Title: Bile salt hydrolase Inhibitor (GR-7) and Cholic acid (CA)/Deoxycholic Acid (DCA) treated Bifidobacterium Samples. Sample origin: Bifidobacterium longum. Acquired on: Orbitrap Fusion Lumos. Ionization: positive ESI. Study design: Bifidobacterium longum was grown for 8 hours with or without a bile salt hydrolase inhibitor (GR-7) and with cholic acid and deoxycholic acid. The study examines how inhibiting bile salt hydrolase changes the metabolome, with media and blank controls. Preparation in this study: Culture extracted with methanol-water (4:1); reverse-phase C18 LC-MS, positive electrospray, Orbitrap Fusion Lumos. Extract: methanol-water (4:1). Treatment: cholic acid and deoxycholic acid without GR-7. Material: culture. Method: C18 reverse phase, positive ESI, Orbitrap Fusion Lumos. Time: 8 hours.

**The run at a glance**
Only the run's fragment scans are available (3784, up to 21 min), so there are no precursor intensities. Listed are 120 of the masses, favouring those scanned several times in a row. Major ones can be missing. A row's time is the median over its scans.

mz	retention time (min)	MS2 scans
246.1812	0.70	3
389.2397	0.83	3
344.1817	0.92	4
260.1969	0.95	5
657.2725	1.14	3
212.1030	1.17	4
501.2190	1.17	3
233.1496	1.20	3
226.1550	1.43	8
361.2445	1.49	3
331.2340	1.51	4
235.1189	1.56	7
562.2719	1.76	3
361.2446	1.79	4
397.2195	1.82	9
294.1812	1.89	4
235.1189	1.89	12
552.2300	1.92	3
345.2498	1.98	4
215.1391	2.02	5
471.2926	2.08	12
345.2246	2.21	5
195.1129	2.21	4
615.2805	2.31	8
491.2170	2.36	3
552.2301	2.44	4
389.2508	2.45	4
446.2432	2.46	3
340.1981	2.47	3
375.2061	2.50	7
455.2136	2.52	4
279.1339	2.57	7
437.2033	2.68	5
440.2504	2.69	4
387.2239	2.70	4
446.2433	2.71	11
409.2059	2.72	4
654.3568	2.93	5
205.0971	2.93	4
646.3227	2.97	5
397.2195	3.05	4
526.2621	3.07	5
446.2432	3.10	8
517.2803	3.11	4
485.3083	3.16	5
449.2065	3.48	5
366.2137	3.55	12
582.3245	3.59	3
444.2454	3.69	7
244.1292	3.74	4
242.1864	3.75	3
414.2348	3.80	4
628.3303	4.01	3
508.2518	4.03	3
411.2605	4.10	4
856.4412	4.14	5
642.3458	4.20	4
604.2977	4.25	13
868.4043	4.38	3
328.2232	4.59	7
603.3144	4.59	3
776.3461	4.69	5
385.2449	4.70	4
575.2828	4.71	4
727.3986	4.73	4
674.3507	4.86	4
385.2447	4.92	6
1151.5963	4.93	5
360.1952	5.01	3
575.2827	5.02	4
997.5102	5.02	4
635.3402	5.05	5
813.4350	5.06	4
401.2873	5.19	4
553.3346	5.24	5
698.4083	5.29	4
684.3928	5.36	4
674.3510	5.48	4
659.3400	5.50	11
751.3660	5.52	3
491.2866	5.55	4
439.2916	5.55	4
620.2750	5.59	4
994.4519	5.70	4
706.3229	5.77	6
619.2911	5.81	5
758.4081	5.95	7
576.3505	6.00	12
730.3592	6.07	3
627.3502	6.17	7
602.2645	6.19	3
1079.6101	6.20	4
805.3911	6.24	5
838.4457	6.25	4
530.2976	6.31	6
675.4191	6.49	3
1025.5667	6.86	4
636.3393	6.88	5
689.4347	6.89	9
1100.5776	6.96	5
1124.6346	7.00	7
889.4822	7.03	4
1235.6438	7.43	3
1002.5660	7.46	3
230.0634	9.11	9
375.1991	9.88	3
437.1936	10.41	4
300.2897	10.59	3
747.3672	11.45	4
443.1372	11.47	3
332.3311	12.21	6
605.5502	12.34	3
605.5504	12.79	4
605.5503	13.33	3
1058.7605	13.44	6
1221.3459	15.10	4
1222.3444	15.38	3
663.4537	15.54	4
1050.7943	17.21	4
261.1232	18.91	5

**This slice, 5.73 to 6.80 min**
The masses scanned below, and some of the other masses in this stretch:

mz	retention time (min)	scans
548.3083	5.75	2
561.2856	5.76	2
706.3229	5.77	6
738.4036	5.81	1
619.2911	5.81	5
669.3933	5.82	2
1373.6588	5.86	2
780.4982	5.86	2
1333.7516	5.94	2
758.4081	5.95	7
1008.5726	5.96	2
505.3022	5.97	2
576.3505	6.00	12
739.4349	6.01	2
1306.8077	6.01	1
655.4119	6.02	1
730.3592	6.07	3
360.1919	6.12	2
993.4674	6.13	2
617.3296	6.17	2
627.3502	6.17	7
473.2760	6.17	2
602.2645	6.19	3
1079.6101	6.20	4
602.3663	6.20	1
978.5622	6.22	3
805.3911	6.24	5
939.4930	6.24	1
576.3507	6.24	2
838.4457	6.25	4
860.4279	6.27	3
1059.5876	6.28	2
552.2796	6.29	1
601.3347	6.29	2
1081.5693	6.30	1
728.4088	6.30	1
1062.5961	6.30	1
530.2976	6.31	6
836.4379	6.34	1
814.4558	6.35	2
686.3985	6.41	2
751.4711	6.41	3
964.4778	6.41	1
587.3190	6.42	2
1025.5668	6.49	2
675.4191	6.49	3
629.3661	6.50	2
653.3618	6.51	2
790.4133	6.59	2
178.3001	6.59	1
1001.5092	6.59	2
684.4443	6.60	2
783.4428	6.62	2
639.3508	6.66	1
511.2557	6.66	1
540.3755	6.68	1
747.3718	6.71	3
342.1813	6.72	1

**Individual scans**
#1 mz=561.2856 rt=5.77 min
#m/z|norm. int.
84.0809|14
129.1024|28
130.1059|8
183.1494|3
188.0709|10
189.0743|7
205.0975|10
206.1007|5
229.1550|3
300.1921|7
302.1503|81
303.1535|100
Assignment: Ion formula probably C27H41N6O5S+. A better scan would help confirm this.
Peaks: 84.0809 C5H10N+; 129.1024 C6H13N2O+; 188.0709 C11H10NO2+; 205.0975 C11H13N2O2+; 300.1921 C14H26N3O4+; 302.1503 C16H20N3O3+; 303.1535 C11H21N5O5+•

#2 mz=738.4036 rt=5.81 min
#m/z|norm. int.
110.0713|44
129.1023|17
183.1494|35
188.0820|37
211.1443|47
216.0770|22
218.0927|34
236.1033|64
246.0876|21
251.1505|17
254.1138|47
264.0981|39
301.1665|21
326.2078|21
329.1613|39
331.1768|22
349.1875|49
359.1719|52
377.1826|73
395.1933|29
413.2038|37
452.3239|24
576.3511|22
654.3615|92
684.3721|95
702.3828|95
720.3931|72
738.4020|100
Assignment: Ion C34H56N7O11+, likely [M+H]+ of C34H55N7O11; structure open. A better scan would help confirm this.
Peaks: 110.0713 C5H8N3+; 129.1023 C6H13N2O+; 183.1494 C10H19N2O+; 188.0820 C10H10N3O+; 211.1443 C11H19N2O2+; 216.0770 C11H10N3O2+; 218.0927 C11H12N3O2+; 236.1033 C11H14N3O3+; 246.0876 C12H12N3O3+; 251.1505 C12H19N4O2+; 301.1665 C16H21N4O2+; 329.1613 C17H21N4O3+; 331.1768 C17H23N4O3+; 349.1875 C17H25N4O4+; 359.1719 C18H23N4O4+; 395.1933 C20H29NO7+•; 654.3615 C33H48N7O7+; 684.3721 C34H50N7O8+; 702.3828 C34H52N7O9+; 720.3931 C34H54N7O10+; 738.4020 C34H56N7O11+ precursor

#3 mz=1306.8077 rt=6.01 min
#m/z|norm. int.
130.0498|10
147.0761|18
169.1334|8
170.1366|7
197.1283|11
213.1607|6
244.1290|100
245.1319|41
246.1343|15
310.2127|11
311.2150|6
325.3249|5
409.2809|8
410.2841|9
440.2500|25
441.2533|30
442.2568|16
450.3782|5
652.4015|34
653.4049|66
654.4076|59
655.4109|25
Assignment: By mass alone: 169.1334 C9H17N2O+, 147.0761 C5H11N2O3+, 130.0498 C5H8NO3+.

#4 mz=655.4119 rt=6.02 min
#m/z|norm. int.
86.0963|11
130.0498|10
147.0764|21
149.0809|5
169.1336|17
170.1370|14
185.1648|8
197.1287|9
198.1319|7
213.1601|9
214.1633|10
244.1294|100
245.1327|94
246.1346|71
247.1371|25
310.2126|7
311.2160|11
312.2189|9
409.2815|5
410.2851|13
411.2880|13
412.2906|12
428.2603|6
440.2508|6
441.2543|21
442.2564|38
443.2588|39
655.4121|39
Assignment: By mass alone: 169.1336 C9H17N2O+, 149.0809 C6H13O4+, 147.0764 C5H11N2O3+, 130.0498 C5H8NO3+, 86.0963 C5H12N+.

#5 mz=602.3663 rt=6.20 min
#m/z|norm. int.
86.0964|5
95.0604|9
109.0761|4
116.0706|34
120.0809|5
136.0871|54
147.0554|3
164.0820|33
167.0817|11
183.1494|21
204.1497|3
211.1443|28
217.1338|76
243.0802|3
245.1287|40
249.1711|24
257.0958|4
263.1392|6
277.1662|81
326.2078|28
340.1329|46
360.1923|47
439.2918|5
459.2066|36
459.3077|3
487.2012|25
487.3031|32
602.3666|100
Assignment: By mass alone: 167.0817 C8H11N2O2+, 136.0871 C7H10N3+, 120.0809 C8H10N+, 116.0706 C5H10NO2+, 95.0604 C5H7N2+, 86.0964 C5H12N+.

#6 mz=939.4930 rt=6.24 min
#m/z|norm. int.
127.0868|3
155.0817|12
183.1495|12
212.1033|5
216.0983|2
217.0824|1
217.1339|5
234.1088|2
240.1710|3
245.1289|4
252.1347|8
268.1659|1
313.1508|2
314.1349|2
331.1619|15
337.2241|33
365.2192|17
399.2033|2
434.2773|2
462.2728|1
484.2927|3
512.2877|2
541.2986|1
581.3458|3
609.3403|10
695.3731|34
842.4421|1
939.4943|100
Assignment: Ion C45H67N10O12+, likely [M+H]+ of C45H66N10O12; structure open.
Peaks: 127.0868 C6H11N2O+; 155.0817 C7H11N2O2+; 183.1495 C10H19N2O+; 212.1033 C9H14N3O3+; 217.1339 C13H17N2O+; 240.1710 C12H22N3O2+; 245.1289 C14H17N2O2+; 252.1347 C12H18N3O3+; 331.1619 C14H19N8O2+; 365.2192 C19H25N8+; 434.2773 C23H32N9+; 462.2728 C24H32N9O+; 939.4943 C45H67N10O12+ precursor

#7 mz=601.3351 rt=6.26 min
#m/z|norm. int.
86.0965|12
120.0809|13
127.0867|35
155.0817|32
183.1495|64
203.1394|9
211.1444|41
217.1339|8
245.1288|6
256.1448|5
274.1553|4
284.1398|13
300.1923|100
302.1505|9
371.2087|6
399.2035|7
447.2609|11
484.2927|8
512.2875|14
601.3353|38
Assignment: Ion C30H45N6O7+, likely [M+H]+ of C30H44N6O7; structure open. Class: Polypeptides. A better scan would help confirm this.
Peaks: 86.0965 C5H12N+; 120.0809 C8H10N+; 127.0867 C6H11N2O+; 155.0817 C7H11N2O2+; 183.1495 C10H19N2O+; 203.1394 C9H19N2O3+; 211.1444 C11H19N2O2+; 217.1339 C13H17N2O+; 245.1288 C14H17N2O2+; 256.1448 C15H18N3O+; 284.1398 C16H18N3O2+; 300.1923 C14H26N3O4+; 302.1505 C16H20N3O3+; 601.3353 C30H45N6O7+ precursor
Ranked candidates for C30H44N6O7 [M+H]+: CC(C)CC(NC(=O)C1CCCN1C(=O)C(Cc1ccccc1)NC(=O)C1CCCN1C(=O)CN)C(=O)NC(C)C(=O)O (in silico), p=7%; CCC(C)C(NC(=O)C1CCCN1C(=O)C(Cc1ccccc1)NC(=O)C1CCCN1C(=O)CN)C(=O)NC(C)C(=O)O (in silico), p=3%; other, p=90%

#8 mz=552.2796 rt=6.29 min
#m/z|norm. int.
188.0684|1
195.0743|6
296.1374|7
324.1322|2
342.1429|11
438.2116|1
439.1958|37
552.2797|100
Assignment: [M+Na]+ of C27H39N5O6; a weak lead is CC(C)CC(NC(=O)C1CCCN1C(=O)C(Cc1ccccc1)NC(=O)C1CCCN1C(=O)CN)C(=O)O or something close to it. Class: Polypeptides.
Peaks: 195.0743 C7H12N2NaO3+; 296.1374 C15H19N3NaO2+; 324.1322 C16H19N3NaO3+; 342.1429 C16H21N3NaO4+; 552.2797 C27H39N5NaO6+ precursor

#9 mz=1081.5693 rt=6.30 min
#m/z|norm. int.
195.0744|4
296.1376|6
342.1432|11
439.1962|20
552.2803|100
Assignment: Appears at about the same time as scan 8, and together they fit one molecule, C27H39N5O6, as [M+Na]+ there and [2M+Na]+ here. The ion is then C54H78N10NaO12+.

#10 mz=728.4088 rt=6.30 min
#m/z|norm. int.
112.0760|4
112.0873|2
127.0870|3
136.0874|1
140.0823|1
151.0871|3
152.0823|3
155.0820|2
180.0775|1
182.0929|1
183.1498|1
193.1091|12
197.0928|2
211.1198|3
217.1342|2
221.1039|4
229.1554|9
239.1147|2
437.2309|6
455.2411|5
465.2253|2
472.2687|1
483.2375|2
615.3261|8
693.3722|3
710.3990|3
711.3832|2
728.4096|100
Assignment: Precursor loses H2O to 710.3990, H2O + NH3 to 693.3722. By mass alone: 112.0873 C5H10N3+, 112.0760 C6H10NO+.

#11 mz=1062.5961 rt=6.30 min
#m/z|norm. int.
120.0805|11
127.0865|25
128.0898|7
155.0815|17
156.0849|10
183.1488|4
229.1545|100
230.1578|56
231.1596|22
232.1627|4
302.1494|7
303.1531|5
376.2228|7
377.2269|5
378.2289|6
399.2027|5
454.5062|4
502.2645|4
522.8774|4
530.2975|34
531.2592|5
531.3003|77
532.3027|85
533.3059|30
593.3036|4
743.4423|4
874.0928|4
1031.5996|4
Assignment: By mass alone: 155.0815 C7H11N2O2+, 127.0865 C6H11N2O+, 120.0805 C8H10N+.

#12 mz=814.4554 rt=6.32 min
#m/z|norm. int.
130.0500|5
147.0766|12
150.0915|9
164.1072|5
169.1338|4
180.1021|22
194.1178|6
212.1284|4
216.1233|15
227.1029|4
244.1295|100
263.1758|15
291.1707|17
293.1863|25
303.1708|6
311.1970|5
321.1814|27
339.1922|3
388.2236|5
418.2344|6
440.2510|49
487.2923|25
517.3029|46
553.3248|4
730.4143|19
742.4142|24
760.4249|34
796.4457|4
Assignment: Ion C37H64N7O13+, likely [M+H]+ of C37H63N7O13; structure open. A better scan would help confirm this.
Peaks: 130.0500 C5H8NO3+; 147.0766 C5H11N2O3+; 150.0915 C9H12NO+; 164.1072 C10H14NO+; 169.1338 C9H17N2O+; 180.1021 C10H14NO2+; 194.1178 C11H16NO2+; 263.1758 C15H23N2O2+; 291.1707 C16H23N2O3+; 293.1863 C16H25N2O3+; 303.1708 C17H23N2O3+; 730.4143 C36H56N7O9+; 742.4142 C37H56N7O9+; 760.4249 C37H58N7O10+; 796.4457 C37H62N7O12+

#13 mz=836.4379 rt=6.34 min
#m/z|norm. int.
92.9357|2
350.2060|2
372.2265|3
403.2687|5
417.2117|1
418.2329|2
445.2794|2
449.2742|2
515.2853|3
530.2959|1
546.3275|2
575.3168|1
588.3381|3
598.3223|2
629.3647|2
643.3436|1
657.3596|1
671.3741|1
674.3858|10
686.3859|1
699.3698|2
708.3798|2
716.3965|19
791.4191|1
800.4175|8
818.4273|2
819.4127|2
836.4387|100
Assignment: Appears at about the same time as scan 12, and together they fit one molecule, C37H63N7O13, as [M+H]+ there and [M+Na]+ here. That would make the ion C37H63N7NaO13+.
Peaks: 350.2060 C17H25N7Na+; 598.3223 C30H48NO11+; 818.4273 C37H61N7NaO12+; 819.4127 C37H60N6NaO13+; 836.4387 C37H63N7NaO13+ precursor

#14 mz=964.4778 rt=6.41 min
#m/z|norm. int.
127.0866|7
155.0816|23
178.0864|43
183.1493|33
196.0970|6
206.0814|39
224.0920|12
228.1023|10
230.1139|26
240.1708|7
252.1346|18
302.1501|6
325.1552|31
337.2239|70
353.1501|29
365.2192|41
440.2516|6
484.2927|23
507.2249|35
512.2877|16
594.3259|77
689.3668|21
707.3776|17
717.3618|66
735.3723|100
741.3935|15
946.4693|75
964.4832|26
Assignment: By mass alone: 155.0816 C7H11N2O2+, 127.0866 C6H11N2O+.

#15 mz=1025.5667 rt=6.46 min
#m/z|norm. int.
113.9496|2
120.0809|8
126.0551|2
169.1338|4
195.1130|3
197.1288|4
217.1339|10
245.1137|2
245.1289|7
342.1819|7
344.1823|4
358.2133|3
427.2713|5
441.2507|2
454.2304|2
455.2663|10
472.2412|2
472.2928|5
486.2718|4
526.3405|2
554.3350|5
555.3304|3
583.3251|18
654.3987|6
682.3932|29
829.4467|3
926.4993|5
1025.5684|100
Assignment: Ion formula probably C50H77N10O13+.
Peaks: 120.0809 C8H10N+; 126.0551 C6H8NO2+; 169.1338 C9H17N2O+; 195.1130 C10H15N2O2+; 197.1288 C10H17N2O2+; 217.1339 C13H17N2O+; 245.1289 C14H17N2O2+; 342.1819 C21H26O4+•; 344.1823 C16H22N7O2+; 358.2133 C22H30O4+•; 427.2713 C26H37NO4+•; 441.2507 C25H29N8+; 455.2663 C26H31N8+; 472.2412 C21H30N9O4+; 472.2928 C26H34N9+; 1025.5684 C50H77N10O13+ precursor

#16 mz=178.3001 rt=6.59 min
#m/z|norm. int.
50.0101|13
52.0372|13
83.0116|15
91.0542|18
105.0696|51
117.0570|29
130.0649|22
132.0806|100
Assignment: Not annotated.

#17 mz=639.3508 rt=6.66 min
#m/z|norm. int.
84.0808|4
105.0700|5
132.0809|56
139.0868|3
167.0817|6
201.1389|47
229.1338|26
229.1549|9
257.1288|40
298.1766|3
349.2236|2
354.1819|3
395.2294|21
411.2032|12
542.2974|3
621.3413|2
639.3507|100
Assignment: Ion C33H47N6O7+, likely [M+H]+ of C33H46N6O7; structure open.
Peaks: 84.0808 C5H10N+; 105.0700 C8H9+; 132.0809 C9H10N+; 139.0868 C7H11N2O+; 167.0817 C8H11N2O2+; 201.1389 C13H17N2+; 229.1338 C14H17N2O+; 229.1549 C11H21N2O3+; 257.1288 C15H17N2O2+; 298.1766 C14H24N3O4+; 395.2294 C19H31N4O5+; 411.2032 C22H27N4O4+; 542.2974 C28H40N5O6+; 639.3507 C33H47N6O7+ precursor

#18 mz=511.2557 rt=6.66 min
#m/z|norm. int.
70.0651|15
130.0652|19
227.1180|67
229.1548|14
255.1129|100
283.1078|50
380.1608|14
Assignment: Ion C27H35N4O6+, likely [M+H]+ of C27H34N4O6; structure open.
Peaks: 70.0651 C4H8N+; 130.0652 C9H8N+; 227.1180 C14H15N2O+; 229.1548 C11H21N2O3+; 255.1129 C15H15N2O2+; 283.1078 C16H15N2O3+; 380.1608 C21H22N3O4+

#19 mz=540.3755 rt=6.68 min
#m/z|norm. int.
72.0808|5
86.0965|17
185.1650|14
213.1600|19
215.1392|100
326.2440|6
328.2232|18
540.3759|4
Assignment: Ion C27H50N5O6+, likely [M+H]+ of C27H49N5O6; structure open. Class: Polypeptides.
Peaks: 72.0808 C4H10N+; 86.0965 C5H12N+; 185.1650 C10H21N2O+; 213.1600 C11H21N2O2+; 215.1392 C10H19N2O3+; 326.2440 C17H32N3O3+; 328.2232 C16H30N3O4+; 540.3759 C27H50N5O6+ precursor

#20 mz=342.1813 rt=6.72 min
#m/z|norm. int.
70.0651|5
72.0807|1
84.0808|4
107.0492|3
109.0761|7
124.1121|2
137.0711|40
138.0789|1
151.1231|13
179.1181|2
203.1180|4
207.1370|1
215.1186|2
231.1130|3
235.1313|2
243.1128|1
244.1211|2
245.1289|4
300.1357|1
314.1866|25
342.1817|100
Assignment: Ion formula probably C19H24N3O3+.
Peaks: 70.0651 C4H8N+; 84.0808 C5H10N+; 107.0492 C7H7O+; 109.0761 C6H9N2+; 137.0711 C7H9N2O+; 151.1231 C9H15N2+; 203.1180 C12H15N2O+; 215.1186 C13H15N2O+; 231.1130 C13H15N2O2+; 245.1289 C14H17N2O2+; 314.1866 C18H24N3O2+; 342.1817 C19H24N3O3+ precursor

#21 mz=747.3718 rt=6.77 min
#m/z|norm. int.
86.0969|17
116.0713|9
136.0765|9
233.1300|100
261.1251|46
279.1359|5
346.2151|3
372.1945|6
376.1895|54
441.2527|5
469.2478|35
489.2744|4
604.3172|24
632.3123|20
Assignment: Ion C39H51N6O9+, likely [M+H]+ of C39H50N6O9; structure open. Class: Polypeptides.
Peaks: 86.0969 C5H12N+; 116.0713 C5H10NO2+; 136.0765 C8H10NO+; 261.1251 C17H15N3+•; 372.1945 C25H26NO2+; 376.1895 C24H26NO3+; 441.2527 C29H33N2O2+; 469.2478 C30H33N2O3+; 604.3172 C38H42N3O4+
Ranked candidates for C39H50N6O9 [M+H]+: CC(C)CC(NC(=O)C(Cc1ccccc1)NC(=O)C1CCC(=O)N1)C(=O)N1CCCC1C(=O)NC(Cc1ccc(O)cc1)C(=O)N1CCCC1C(=O)O (in silico), p=18%; other, p=82%

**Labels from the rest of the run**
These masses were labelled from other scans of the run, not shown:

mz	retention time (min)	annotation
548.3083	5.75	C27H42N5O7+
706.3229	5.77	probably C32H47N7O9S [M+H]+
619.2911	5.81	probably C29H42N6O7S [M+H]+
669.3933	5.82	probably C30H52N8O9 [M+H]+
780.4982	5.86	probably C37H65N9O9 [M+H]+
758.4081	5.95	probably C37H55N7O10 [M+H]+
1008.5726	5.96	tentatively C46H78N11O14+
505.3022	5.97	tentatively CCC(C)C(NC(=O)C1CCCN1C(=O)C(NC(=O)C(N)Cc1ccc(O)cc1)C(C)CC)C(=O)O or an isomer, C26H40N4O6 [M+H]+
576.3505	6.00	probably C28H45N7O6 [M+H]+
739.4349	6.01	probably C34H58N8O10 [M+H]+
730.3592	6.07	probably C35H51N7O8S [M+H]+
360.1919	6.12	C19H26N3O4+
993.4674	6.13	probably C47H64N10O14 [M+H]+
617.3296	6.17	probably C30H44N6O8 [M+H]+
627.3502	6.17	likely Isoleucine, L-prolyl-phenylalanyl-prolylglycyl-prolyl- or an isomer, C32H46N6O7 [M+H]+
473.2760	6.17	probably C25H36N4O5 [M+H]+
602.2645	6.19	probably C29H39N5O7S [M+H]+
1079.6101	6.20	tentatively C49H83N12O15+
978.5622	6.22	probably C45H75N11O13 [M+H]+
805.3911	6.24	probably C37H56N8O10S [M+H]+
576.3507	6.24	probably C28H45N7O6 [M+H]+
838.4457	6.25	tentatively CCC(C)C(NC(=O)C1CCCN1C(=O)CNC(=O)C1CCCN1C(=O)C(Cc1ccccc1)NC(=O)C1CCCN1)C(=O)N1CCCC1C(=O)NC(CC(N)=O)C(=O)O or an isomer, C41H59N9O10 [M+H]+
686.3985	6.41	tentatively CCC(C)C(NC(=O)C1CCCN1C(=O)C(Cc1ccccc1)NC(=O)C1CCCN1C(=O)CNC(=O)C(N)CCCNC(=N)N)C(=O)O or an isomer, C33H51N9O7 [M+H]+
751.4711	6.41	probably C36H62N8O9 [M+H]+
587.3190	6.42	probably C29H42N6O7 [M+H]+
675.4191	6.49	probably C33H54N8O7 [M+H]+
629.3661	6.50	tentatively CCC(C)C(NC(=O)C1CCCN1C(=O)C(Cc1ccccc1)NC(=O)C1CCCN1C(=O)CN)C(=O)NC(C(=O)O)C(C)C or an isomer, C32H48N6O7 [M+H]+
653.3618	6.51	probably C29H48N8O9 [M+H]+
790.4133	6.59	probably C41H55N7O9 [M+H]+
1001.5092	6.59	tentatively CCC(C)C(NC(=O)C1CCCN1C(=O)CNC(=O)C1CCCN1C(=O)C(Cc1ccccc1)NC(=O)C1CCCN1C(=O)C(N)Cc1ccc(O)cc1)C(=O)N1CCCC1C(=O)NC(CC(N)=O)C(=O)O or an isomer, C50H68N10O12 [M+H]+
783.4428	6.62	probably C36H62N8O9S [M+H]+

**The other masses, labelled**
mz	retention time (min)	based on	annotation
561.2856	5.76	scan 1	tentatively C27H41N6O5S+
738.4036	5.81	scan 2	probably C34H55N7O11 [M+H]+
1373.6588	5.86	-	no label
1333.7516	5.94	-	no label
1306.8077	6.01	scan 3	no label
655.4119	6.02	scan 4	no label
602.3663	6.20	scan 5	no label
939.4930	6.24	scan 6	probably C45H66N10O12 [M+H]+
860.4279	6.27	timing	probably [M+Na]+ of the molecule that gives 838.4457 (C41H59N9O10)
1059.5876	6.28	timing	probably [2M+H]+ of the molecule that gives 552.2796 (C27H39N5O6)
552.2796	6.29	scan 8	tentatively CC(C)CC(NC(=O)C1CCCN1C(=O)C(Cc1ccccc1)NC(=O)C1CCCN1C(=O)CN)C(=O)O or an isomer, C27H39N5O6 [M+Na]+
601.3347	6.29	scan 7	probably C30H44N6O7 [M+H]+
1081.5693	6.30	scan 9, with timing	probably [2M+Na]+ of the molecule that gives 552.2796 (C27H39N5O6)
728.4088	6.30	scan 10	no label
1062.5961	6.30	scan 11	no label
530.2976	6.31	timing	probably [M+H]+ of the molecule that gives 552.2796 (C27H39N5O6)
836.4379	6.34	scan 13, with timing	probably [M+Na]+ of the molecule that gives 814.4558 (C37H63N7O13)
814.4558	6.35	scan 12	probably C37H63N7O13 [M+H]+
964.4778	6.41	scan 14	no label
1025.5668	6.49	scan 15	tentatively C50H77N10O13+
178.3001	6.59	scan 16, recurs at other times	no label (perhaps background, or a peak's tail)
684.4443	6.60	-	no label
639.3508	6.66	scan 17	probably C33H46N6O7 [M+H]+
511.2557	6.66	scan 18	probably C27H34N4O6 [M+H]+
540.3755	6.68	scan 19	probably C27H49N5O6 [M+H]+
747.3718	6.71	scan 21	probably C39H50N6O9 [M+H]+
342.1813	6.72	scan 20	tentatively C19H24N3O3+

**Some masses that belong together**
- At 6.25 min, 2 masses probably come from one molecule, tentatively CCC(C)C(NC(=O)C1CCCN1C(=O)CNC(=O)C1CCCN1C(=O)C(Cc1ccccc1)NC(=O)C1CCCN1)C(=O)N1CCCC1C(=O)NC(CC(N)=O)C(=O)O or an isomer (C41H59N9O10): 838.4457 [M+H]+ and 860.4279 [M+Na]+.
- At 6.29 min, 4 masses probably come from one molecule, tentatively CC(C)CC(NC(=O)C1CCCN1C(=O)C(Cc1ccccc1)NC(=O)C1CCCN1C(=O)CN)C(=O)O or an isomer (C27H39N5O6): 552.2796 [M+Na]+, 530.2976 [M+H]+, 1059.5876 [2M+H]+ and 1081.5693 [2M+Na]+.
- At 6.35 min, 2 masses probably come from one molecule, C37H63N7O13: 814.4558 [M+H]+ and 836.4379 [M+Na]+.